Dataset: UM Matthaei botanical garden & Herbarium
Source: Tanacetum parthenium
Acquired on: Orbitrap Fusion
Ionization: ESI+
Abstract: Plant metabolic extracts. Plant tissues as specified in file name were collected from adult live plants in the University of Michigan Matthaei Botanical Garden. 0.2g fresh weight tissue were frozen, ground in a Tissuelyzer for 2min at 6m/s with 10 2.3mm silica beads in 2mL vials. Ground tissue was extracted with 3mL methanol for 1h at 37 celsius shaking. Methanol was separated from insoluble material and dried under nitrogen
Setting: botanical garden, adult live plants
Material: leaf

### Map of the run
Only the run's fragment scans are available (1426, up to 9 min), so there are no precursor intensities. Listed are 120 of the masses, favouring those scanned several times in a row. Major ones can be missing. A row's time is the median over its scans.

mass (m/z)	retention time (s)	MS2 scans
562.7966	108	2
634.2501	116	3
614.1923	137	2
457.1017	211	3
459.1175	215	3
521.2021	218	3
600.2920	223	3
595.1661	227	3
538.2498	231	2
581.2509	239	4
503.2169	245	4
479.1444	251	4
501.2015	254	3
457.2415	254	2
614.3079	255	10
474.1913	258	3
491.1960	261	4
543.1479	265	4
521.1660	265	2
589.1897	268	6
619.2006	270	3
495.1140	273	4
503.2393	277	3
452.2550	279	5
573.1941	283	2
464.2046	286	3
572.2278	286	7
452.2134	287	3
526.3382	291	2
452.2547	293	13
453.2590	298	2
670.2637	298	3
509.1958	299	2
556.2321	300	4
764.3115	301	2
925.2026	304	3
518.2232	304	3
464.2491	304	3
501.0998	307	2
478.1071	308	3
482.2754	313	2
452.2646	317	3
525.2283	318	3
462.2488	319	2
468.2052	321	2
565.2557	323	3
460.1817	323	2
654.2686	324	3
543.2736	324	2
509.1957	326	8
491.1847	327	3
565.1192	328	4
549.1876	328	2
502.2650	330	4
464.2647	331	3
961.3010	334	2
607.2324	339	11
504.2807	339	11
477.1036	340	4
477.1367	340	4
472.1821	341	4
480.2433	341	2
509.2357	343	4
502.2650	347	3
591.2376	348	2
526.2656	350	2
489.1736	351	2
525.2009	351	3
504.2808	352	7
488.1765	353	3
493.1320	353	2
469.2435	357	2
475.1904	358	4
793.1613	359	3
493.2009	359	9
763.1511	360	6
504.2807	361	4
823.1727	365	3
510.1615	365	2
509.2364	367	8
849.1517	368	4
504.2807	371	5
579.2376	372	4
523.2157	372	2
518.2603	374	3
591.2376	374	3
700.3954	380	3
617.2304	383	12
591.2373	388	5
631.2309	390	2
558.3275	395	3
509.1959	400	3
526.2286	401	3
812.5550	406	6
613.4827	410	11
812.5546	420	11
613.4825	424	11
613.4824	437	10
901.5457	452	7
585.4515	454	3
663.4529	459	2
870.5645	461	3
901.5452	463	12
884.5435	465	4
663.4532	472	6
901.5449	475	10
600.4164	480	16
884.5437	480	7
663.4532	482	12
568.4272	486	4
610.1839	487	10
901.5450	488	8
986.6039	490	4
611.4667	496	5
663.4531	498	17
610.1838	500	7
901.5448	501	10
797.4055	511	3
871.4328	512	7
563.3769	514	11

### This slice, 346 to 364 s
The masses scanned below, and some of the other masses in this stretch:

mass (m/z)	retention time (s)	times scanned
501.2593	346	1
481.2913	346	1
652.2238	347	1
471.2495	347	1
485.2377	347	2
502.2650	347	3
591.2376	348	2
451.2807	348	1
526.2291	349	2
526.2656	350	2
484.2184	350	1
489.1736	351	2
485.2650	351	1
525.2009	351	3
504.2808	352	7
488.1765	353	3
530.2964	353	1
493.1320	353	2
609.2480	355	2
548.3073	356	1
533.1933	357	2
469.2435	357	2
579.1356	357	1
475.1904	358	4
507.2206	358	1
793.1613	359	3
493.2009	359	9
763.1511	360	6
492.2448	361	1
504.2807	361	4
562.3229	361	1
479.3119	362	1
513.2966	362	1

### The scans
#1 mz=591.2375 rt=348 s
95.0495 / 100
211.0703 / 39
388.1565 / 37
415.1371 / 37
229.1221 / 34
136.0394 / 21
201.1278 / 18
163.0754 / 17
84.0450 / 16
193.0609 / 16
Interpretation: Precursor loses C8H13NO5 to 388.1565. By mass alone: 95.0495 C6H7O+, 84.0450 C4H6NO+.

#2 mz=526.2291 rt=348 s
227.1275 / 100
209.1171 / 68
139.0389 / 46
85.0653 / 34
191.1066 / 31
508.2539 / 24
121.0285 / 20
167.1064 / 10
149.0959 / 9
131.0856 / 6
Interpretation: Best ion formula, uncertain: C25H36NO11+. Estimated probability 0.51.
Annotated peaks:
  227.1275: C12H19O4+
  209.1171: C12H17O3+
  191.1066: C12H15O2+
  167.1064: C10H15O2+
  149.0959: C10H13O+
  139.0389: C7H7O3+
  131.0856: C10H11+
  121.0285: C7H5O2+
  85.0653: C5H9O+

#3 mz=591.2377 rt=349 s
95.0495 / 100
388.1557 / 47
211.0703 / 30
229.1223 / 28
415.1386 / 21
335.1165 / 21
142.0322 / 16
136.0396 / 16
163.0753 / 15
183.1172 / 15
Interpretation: By mass alone: 95.0495 C6H7O+.

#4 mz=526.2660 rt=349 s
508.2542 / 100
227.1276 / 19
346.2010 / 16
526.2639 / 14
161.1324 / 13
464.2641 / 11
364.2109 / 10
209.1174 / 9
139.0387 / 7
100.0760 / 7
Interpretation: Precursor loses H2O to 508.2542, C6H12O6 to 346.2010. Ranked ion formulas (unconfirmed): C26H40NO10+, score 0.86. Top candidate: [M+H]+ of C26H39NO10. Under C26H40NO10+: assigned ions: 508.2542 C26H38NO9+, 464.2641 C25H38NO7+, 364.2109 C20H30NO5+, 346.2010 C20H28NO4+, 227.1276 C12H19O4+, 209.1174 C12H17O3+, 161.1324 C12H17+, 139.0387 C7H7O3+, 100.0760 C5H10NO+.

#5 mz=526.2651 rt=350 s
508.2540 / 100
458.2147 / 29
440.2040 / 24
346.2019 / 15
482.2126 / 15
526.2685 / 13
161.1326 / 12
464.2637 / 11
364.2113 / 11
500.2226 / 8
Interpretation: Best ion formula, uncertain: C24H41NNaO10+. Another ion of the same compound would help confirm this. Estimated probability 0.82.
Annotated peaks:
  526.2685: precursor
  508.2540: C24H39NNaO9+ (H2O lost)
  482.2126: C22H35NaO10+•
  464.2637: C23H39NNaO7+ (CH2O3 lost)
  161.1326: C12H17+

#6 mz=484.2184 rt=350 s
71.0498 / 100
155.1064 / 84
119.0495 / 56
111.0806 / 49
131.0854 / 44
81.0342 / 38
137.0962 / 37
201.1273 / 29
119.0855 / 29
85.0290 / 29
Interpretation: C23H34NO10+; most likely C23H30O10 as [M+NH4]+. No structure assigned. This scan alone may not settle the call. Estimated probability 0.91.
Annotated peaks:
  201.1273: C14H17O+
  155.1064: C9H15O2+
  137.0962: C9H13O+
  131.0854: C10H11+
  119.0855: C9H11+
  119.0495: C8H7O+
  111.0806: C7H11O+
  85.0290: C4H5O2+
  81.0342: C5H5O+
  71.0498: C4H7O+

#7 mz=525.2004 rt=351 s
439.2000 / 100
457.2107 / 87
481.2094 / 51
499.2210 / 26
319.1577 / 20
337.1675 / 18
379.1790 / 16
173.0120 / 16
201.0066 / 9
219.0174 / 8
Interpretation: Precursor loses CO2 to 481.2094, C3H2O3 to 439.2000.

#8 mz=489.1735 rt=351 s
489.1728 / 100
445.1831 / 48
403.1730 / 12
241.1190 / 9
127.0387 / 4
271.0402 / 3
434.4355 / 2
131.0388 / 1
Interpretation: Appears at about the same time as scan 6, and the two masses fit one molecule, C23H30O10, as [M+NH4]+ there and [M+Na]+ here. That would make the ion C23H30NaO10+.
Annotated peaks:
  489.1728: precursor
  445.1831: C22H30NaO8+ (CO2 lost)
  403.1730: C20H28NaO7+ (C3H2O3 lost)
  241.1190: C14H18NaO2+
  127.0387: C6H7O3+

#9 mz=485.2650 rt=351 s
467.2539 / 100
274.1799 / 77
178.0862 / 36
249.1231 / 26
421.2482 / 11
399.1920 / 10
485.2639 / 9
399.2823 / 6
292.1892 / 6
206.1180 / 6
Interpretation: C27H37N2O6+; most likely C27H36N2O6 as [M+H]+. No structure assigned. Estimated probability 0.97.
Annotated peaks:
  485.2639: precursor
  467.2539: C27H35N2O5+ (H2O lost)
  421.2482: C26H33N2O3+ (CH2O2 + H2O lost)
  399.1920: C22H27N2O5+ (C5H10O lost)
  274.1799: C17H24NO2+
  249.1231: C13H17N2O3+
  206.1180: C12H16NO2+
  178.0862: C10H12NO2+
Chance of each structure for C27H36N2O6 [M+H]+:
  CC1CCC=C2CC3OC(=O)C(CN(C)CC(=O)NC(Cc4ccccc4)C(=O)O)C3C(O)C21C (in silico), p=0.07
  CC(NCC1C(=O)OC2CC3=CCCC(C)C3(C)C(O)C21)C(=O)NC(Cc1ccccc1)C(=O)O (in silico), p=0.05
  something else, p=0.88

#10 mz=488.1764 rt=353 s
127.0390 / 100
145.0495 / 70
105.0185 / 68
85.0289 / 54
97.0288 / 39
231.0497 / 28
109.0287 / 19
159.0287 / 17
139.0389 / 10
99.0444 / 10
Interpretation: C21H30NO12+; most likely C21H26O12 as [M+NH4]+. No structure assigned. Estimated probability 0.97.
Annotated peaks:
  231.0497: C9H11O7+
  159.0287: C6H7O5+
  145.0495: C6H9O4+
  139.0389: C7H7O3+
  127.0390: C6H7O3+
  109.0287: C6H5O2+
  105.0185: C3H5O4+
  99.0444: C5H7O2+
  97.0288: C5H5O2+
  85.0289: C4H5O2+

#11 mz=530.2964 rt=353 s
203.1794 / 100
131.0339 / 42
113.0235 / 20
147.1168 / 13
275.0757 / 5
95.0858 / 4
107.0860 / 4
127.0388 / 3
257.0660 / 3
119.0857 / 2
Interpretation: Best ion formula, uncertain: C26H44NO10+. Estimated probability 0.83.
Annotated peaks:
  275.0757: C11H15O8+
  203.1794: C15H23+
  147.1168: C11H15+
  131.0339: C5H7O4+
  113.0235: C5H5O3+

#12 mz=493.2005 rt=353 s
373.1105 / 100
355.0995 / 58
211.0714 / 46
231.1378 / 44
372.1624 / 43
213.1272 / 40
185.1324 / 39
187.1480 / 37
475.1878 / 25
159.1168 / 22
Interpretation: By mass alone: 159.1168 C12H15+. Ranked ion formulas (unconfirmed): C24H33N2O7S+, score 0.41; C20H33N2O12+, score 0.29.

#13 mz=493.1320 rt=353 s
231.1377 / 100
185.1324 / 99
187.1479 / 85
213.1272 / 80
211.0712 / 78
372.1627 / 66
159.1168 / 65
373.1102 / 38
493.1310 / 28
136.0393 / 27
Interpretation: Elutes with scan 10, and the two masses fit one molecule, C21H26O12, as [M+NH4]+ there and [M+Na]+ here. The ion is then C21H26NaO12+.
Annotated peaks:
  493.1310: precursor
  373.1102: C14H22NaO10+ (C7H4O2 lost)
  231.1377: C15H19O2+
  213.1272: C15H17O+
  187.1479: C14H19+
  185.1324: C14H17+
  159.1168: C12H15+

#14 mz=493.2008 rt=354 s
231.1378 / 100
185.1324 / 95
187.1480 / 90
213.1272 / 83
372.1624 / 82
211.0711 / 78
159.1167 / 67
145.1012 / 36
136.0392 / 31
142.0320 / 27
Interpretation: By mass alone: 159.1167 C12H15+, 145.1012 C11H13+. Ranked ion formulas (unconfirmed): C24H33N2O7S+, score 0.41.

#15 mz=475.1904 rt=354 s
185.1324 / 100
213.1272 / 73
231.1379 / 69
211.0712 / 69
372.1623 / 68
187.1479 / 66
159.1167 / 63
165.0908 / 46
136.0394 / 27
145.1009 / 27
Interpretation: Ranked ion formulas (unconfirmed): C24H31N2O6S+, score 0.51. Top candidate: [M+H]+ of C24H30N2O6S. Under C24H31N2O6S+: assigned product ions: 372.1623 C21H26NO3S+, 231.1379 C15H19O2+, 213.1272 C15H17O+, 211.0712 C9H11N2O4+, 187.1479 C14H19+, 185.1324 C14H17+, 165.0908 C10H13O2+, 159.1167 C12H15+, 145.1009 C11H13+, 136.0394 C7H6NO2+.

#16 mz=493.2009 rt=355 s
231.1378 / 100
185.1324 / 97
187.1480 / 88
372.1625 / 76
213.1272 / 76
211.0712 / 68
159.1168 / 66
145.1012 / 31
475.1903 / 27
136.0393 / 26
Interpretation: Precursor loses H2O to 475.1903. By mass alone: 159.1168 C12H15+, 145.1012 C11H13+. Ranked ion formulas (unconfirmed): C24H33N2O7S+, score 0.36.

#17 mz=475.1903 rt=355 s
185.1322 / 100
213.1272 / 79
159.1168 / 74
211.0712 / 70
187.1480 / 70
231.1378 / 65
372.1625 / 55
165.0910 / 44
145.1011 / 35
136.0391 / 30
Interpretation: By mass alone: 159.1168 C12H15+, 145.1011 C11H13+. Ranked ion formulas (unconfirmed): C24H31N2O6S+, score 0.20.

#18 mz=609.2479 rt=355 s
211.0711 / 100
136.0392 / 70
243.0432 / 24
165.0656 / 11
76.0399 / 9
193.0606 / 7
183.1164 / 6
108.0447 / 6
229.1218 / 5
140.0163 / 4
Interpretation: By mass alone: 108.0447 C6H6NO+, 76.0399 C2H6NO2+.

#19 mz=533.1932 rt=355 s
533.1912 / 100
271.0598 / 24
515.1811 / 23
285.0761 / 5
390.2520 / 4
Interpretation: Best ion formula, uncertain: C27H31O11+. The selected precursor is its M+2 isotope peak. Estimated probability 0.50.

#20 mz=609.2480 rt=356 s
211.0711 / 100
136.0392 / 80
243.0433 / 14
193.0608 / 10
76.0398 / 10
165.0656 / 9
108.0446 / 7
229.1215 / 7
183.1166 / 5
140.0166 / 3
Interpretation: By mass alone: 108.0446 C6H6NO+, 76.0398 C2H6NO2+.

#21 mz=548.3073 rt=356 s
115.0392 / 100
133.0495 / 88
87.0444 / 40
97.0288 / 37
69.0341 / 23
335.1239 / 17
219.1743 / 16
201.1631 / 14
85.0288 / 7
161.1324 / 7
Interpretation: C26H46NO11+; most likely C26H42O11 as [M+NH4]+. No structure assigned. Estimated probability 0.72.
Annotated peaks:
  219.1743: C15H23O+
  201.1631: C15H21+
  161.1324: C12H17+
  133.0495: C5H9O4+
  115.0392: C5H7O3+
  97.0288: C5H5O2+
  87.0444: C4H7O2+
  85.0288: C4H5O2+
  69.0341: C4H5O+

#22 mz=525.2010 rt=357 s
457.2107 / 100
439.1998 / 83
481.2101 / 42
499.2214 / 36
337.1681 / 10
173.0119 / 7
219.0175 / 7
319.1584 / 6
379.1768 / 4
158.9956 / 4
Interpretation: Precursor loses CO2 to 481.2101, C3H2O3 to 439.1998.

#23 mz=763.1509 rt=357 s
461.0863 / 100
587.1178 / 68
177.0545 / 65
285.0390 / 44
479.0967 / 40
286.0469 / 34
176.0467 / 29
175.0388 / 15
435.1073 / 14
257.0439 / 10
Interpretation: C37H31O18+; most likely C37H30O18 as [M+H]+. No structure assigned. Estimated probability 0.79.
Annotated peaks:
  587.1178: C31H23O12+ (C6H8O6 lost)
  479.0967: C25H19O10+
  461.0863: C25H17O9+
  435.1073: C24H19O8+
  286.0469: C15H10O6+•
  285.0390: C15H9O6+
  257.0439: C14H9O5+
  177.0545: C10H9O3+
  176.0467: C10H8O3+•
  175.0388: C10H7O3+

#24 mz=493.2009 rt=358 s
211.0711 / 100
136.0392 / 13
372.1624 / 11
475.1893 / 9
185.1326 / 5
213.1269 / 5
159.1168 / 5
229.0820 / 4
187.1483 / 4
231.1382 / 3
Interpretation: Ranked ion formulas (unconfirmed): C24H33N2O7S+, score 0.48.

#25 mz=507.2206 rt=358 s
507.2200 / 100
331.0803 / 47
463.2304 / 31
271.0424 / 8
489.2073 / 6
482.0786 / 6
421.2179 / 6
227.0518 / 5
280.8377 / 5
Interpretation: C24H36NaO10+; most likely C24H36O10 as [M+Na]+. No structure assigned. Estimated probability 0.91. Likely class: Prenol lipids.
Annotated peaks:
  507.2200: precursor
  463.2304: C23H36NaO8+ (CO2 lost)
  421.2179: C21H34NaO7+ (C3H2O3 lost)
  331.0803: C15H16NaO7+ (C9H20O3 lost)
  271.0424: C9H12NaO8+
  227.0518: C8H12NaO6+

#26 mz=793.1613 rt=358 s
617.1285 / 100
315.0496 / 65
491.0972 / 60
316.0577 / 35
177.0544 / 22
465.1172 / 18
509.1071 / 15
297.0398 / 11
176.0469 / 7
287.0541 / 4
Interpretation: Best ion formula, uncertain: C38H33O19+. Another ion of the same compound would help confirm this. Estimated probability 0.58.
Annotated peaks:
  617.1285: C32H25O13+ (C6H8O6 lost)
  509.1071: C26H21O11+
  491.0972: C26H19O10+
  465.1172: C25H21O9+
  316.0577: C16H12O7+•
  315.0496: C16H11O7+
  297.0398: C16H9O6+
  287.0541: C15H11O6+
  177.0544: C10H9O3+

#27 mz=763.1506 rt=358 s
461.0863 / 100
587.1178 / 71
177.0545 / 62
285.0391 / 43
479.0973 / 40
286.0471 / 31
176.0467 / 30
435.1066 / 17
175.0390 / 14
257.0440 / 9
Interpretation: C37H31O18+; most likely C37H30O18 as [M+H]+. No structure assigned. Estimated probability 0.79.
Annotated peaks:
  587.1178: C31H23O12+ (C6H8O6 lost)
  479.0973: C25H19O10+
  461.0863: C25H17O9+
  435.1066: C24H19O8+
  286.0471: C15H10O6+•
  285.0391: C15H9O6+
  257.0440: C14H9O5+
  177.0545: C10H9O3+
  176.0467: C10H8O3+•
  175.0390: C10H7O3+

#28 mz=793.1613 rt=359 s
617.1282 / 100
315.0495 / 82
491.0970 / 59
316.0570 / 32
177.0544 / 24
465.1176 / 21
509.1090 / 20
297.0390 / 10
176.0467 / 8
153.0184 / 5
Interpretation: Best ion formula, uncertain: C38H33O19+. Another ion of the same compound would help confirm this. Estimated probability 0.55.
Annotated peaks:
  617.1282: C32H25O13+ (C6H8O6 lost)
  509.1090: C26H21O11+
  491.0970: C26H19O10+
  465.1176: C25H21O9+
  316.0570: C16H12O7+•
  315.0495: C16H11O7+
  297.0390: C16H9O6+
  177.0544: C10H9O3+
  153.0184: C7H5O4+

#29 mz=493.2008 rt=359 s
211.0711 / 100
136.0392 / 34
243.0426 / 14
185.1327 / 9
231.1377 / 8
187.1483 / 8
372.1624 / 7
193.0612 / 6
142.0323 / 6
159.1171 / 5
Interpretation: Ranked ion formulas (unconfirmed): C24H33N2O7S+, score 0.31.

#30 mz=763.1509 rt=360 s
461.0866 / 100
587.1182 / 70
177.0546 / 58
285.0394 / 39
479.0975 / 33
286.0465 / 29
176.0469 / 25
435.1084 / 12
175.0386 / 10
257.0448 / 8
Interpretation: C37H31O18+; most likely C37H30O18 as [M+H]+. No structure assigned. Estimated probability 0.79.
Annotated peaks:
  587.1182: C31H23O12+ (C6H8O6 lost)
  479.0975: C25H19O10+
  461.0866: C25H17O9+
  435.1084: C24H19O8+
  286.0465: C15H10O6+•
  285.0394: C15H9O6+
  257.0448: C14H9O5+
  177.0546: C10H9O3+
  176.0469: C10H8O3+•
  175.0386: C10H7O3+

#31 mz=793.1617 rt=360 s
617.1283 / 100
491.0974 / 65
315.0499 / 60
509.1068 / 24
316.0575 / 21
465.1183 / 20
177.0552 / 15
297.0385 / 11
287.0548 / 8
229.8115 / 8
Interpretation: Best ion formula, uncertain: C38H33O19+. Another ion of the same compound would help confirm this. Estimated probability 0.55.
Annotated peaks:
  617.1283: C32H25O13+ (C6H8O6 lost)
  509.1068: C26H21O11+
  491.0974: C26H19O10+
  465.1183: C25H21O9+
  316.0575: C16H12O7+•
  315.0499: C16H11O7+
  297.0385: C16H9O6+
  287.0548: C15H11O6+
  177.0552: C10H9O3+

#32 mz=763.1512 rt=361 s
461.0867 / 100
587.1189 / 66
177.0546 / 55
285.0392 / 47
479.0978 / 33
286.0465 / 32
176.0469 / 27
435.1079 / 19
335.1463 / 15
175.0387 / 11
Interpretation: C37H31O18+; most likely C37H30O18 as [M+H]+. No structure assigned. Estimated probability 0.78.
Annotated peaks:
  587.1189: C31H23O12+ (C6H8O6 lost)
  479.0978: C25H19O10+
  461.0867: C25H17O9+
  435.1079: C24H19O8+
  286.0465: C15H10O6+•
  285.0392: C15H9O6+
  177.0546: C10H9O3+
  176.0469: C10H8O3+•
  175.0387: C10H7O3+

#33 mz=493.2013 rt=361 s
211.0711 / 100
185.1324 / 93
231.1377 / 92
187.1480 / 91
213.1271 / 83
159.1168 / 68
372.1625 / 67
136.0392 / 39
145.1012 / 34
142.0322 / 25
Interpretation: By mass alone: 159.1168 C12H15+, 145.1012 C11H13+. Ranked ion formulas (unconfirmed): C24H33N2O7S+, score 0.18.

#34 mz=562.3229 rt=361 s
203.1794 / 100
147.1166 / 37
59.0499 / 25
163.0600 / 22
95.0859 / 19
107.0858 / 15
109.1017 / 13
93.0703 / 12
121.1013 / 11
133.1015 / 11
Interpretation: C27H48NO11+; most likely C27H44O11 as [M+NH4]+. No structure assigned. Estimated probability 0.97.
Annotated peaks:
  203.1794: C15H23+
  163.0600: C6H11O5+
  147.1166: C11H15+
  133.1015: C10H13+
  121.1013: C9H13+
  109.1017: C8H13+
  107.0858: C8H11+
  95.0859: C7H11+
  93.0703: C7H9+
  59.0499: C3H7O+

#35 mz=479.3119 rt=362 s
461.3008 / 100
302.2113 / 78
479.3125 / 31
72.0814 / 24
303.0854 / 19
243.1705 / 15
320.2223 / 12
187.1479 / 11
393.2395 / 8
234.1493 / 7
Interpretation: C26H43N2O6+; most likely C26H42N2O6 as [M+H]+. No structure assigned. Estimated probability 0.99.
Annotated peaks:
  479.3125: precursor
  461.3008: C26H41N2O5+ (H2O lost)
  393.2395: C21H33N2O5+ (C5H10O lost)
  320.2223: C19H30NO3+ (C7H13NO3 lost)
  302.2113: C19H28NO2+ (C7H15NO4 lost)
  243.1705: C12H23N2O3+
  234.1493: C14H20NO2+
  187.1479: C14H19+
  72.0814: C4H10N+

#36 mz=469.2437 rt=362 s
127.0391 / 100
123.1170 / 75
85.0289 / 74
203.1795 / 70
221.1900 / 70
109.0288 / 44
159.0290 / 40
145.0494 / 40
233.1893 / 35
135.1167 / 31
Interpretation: Composition C24H37O9+; not identified further. Estimated probability 0.99.
Annotated peaks:
  233.1893: C16H25O+
  221.1900: C15H25O+
  203.1795: C15H23+
  159.0290: C6H7O5+
  145.0494: C6H9O4+
  135.1167: C10H15+
  127.0391: C6H7O3+
  123.1170: C9H15+
  109.0288: C6H5O2+
  85.0289: C4H5O2+

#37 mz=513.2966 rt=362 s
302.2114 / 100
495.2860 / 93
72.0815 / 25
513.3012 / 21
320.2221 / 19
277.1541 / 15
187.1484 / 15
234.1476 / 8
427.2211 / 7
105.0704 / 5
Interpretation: Best ion formula, uncertain: C29H41N2O6+. Estimated probability 0.73.
Annotated peaks:
  513.3012: precursor
  495.2860: C29H39N2O5+ (H2O lost)
  427.2211: C24H31N2O5+ (C5H10O lost)
  320.2221: C19H30NO3+ (C10H11NO3 lost)
  302.2114: C19H28NO2+
  277.1541: C15H21N2O3+
  187.1484: C14H19+
  105.0704: C8H9+
  72.0815: C4H10N+
Chance of each structure for C29H40N2O6 [M+H]+:
  Capsimycin C, CCC1C(C)CC2C3CC4C=CC(O)=C5C(=O)NC(CCCNC(=O)C=CCC4C3C(O)C(O)C12)C5=O, p=0.17
  something else, p=0.83

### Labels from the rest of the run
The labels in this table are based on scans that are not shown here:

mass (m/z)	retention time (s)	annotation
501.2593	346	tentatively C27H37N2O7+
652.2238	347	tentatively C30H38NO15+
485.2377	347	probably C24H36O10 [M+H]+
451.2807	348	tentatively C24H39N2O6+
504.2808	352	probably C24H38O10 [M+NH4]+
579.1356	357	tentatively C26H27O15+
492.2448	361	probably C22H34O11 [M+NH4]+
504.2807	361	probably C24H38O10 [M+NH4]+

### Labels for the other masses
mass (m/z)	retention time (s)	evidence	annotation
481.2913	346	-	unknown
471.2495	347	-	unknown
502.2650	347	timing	probably [M+NH4]+ of the molecule that gives 485.2377 (C24H36O10)
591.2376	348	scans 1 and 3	unknown
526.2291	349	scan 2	tentatively C25H36NO11+
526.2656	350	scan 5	tentatively C24H41NNaO10+
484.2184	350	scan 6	probably C23H30O10 [M+NH4]+
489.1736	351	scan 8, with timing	probably [M+Na]+ of the molecule that gives 484.2184 (C23H30O10)
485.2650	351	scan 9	probably C27H36N2O6 [M+H]+
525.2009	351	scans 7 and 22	unknown
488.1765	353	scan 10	probably C21H26O12 [M+NH4]+
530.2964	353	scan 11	tentatively C26H44NO10+
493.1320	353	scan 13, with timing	probably [M+Na]+ of the molecule that gives 488.1765 (C21H26O12)
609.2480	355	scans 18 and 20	unknown
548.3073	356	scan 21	probably C26H42O11 [M+NH4]+
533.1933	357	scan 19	perhaps an isotope peak of C27H31O11+
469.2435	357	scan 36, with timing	probably [M+H-H2O]+ of the molecule that gives 504.2807 (C24H38O10)
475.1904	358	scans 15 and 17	unknown
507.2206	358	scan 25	probably C24H36O10 [M+Na]+
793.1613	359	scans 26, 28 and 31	tentatively C38H33O19+
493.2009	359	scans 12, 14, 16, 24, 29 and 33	unknown
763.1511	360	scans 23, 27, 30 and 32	probably C37H30O18 [M+H]+
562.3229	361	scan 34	probably C27H44O11 [M+NH4]+
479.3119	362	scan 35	probably C26H42N2O6 [M+H]+
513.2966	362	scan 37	tentatively C29H41N2O6+

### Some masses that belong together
- At 347 s, 2 masses probably come from one molecule, C24H36O10: 485.2377 [M+H]+ and 502.2650 [M+NH4]+.
- At 350 s, 2 masses probably come from one molecule, C23H30O10: 484.2184 [M+NH4]+ and 489.1736 [M+Na]+.
- At 353 s, 2 masses probably come from one molecule, C21H26O12: 488.1765 [M+NH4]+ and 493.1320 [M+Na]+.
- At 361 s, 2 masses probably come from one molecule, C24H38O10: 504.2807 [M+NH4]+ and 469.2435 [M+H-H2O]+.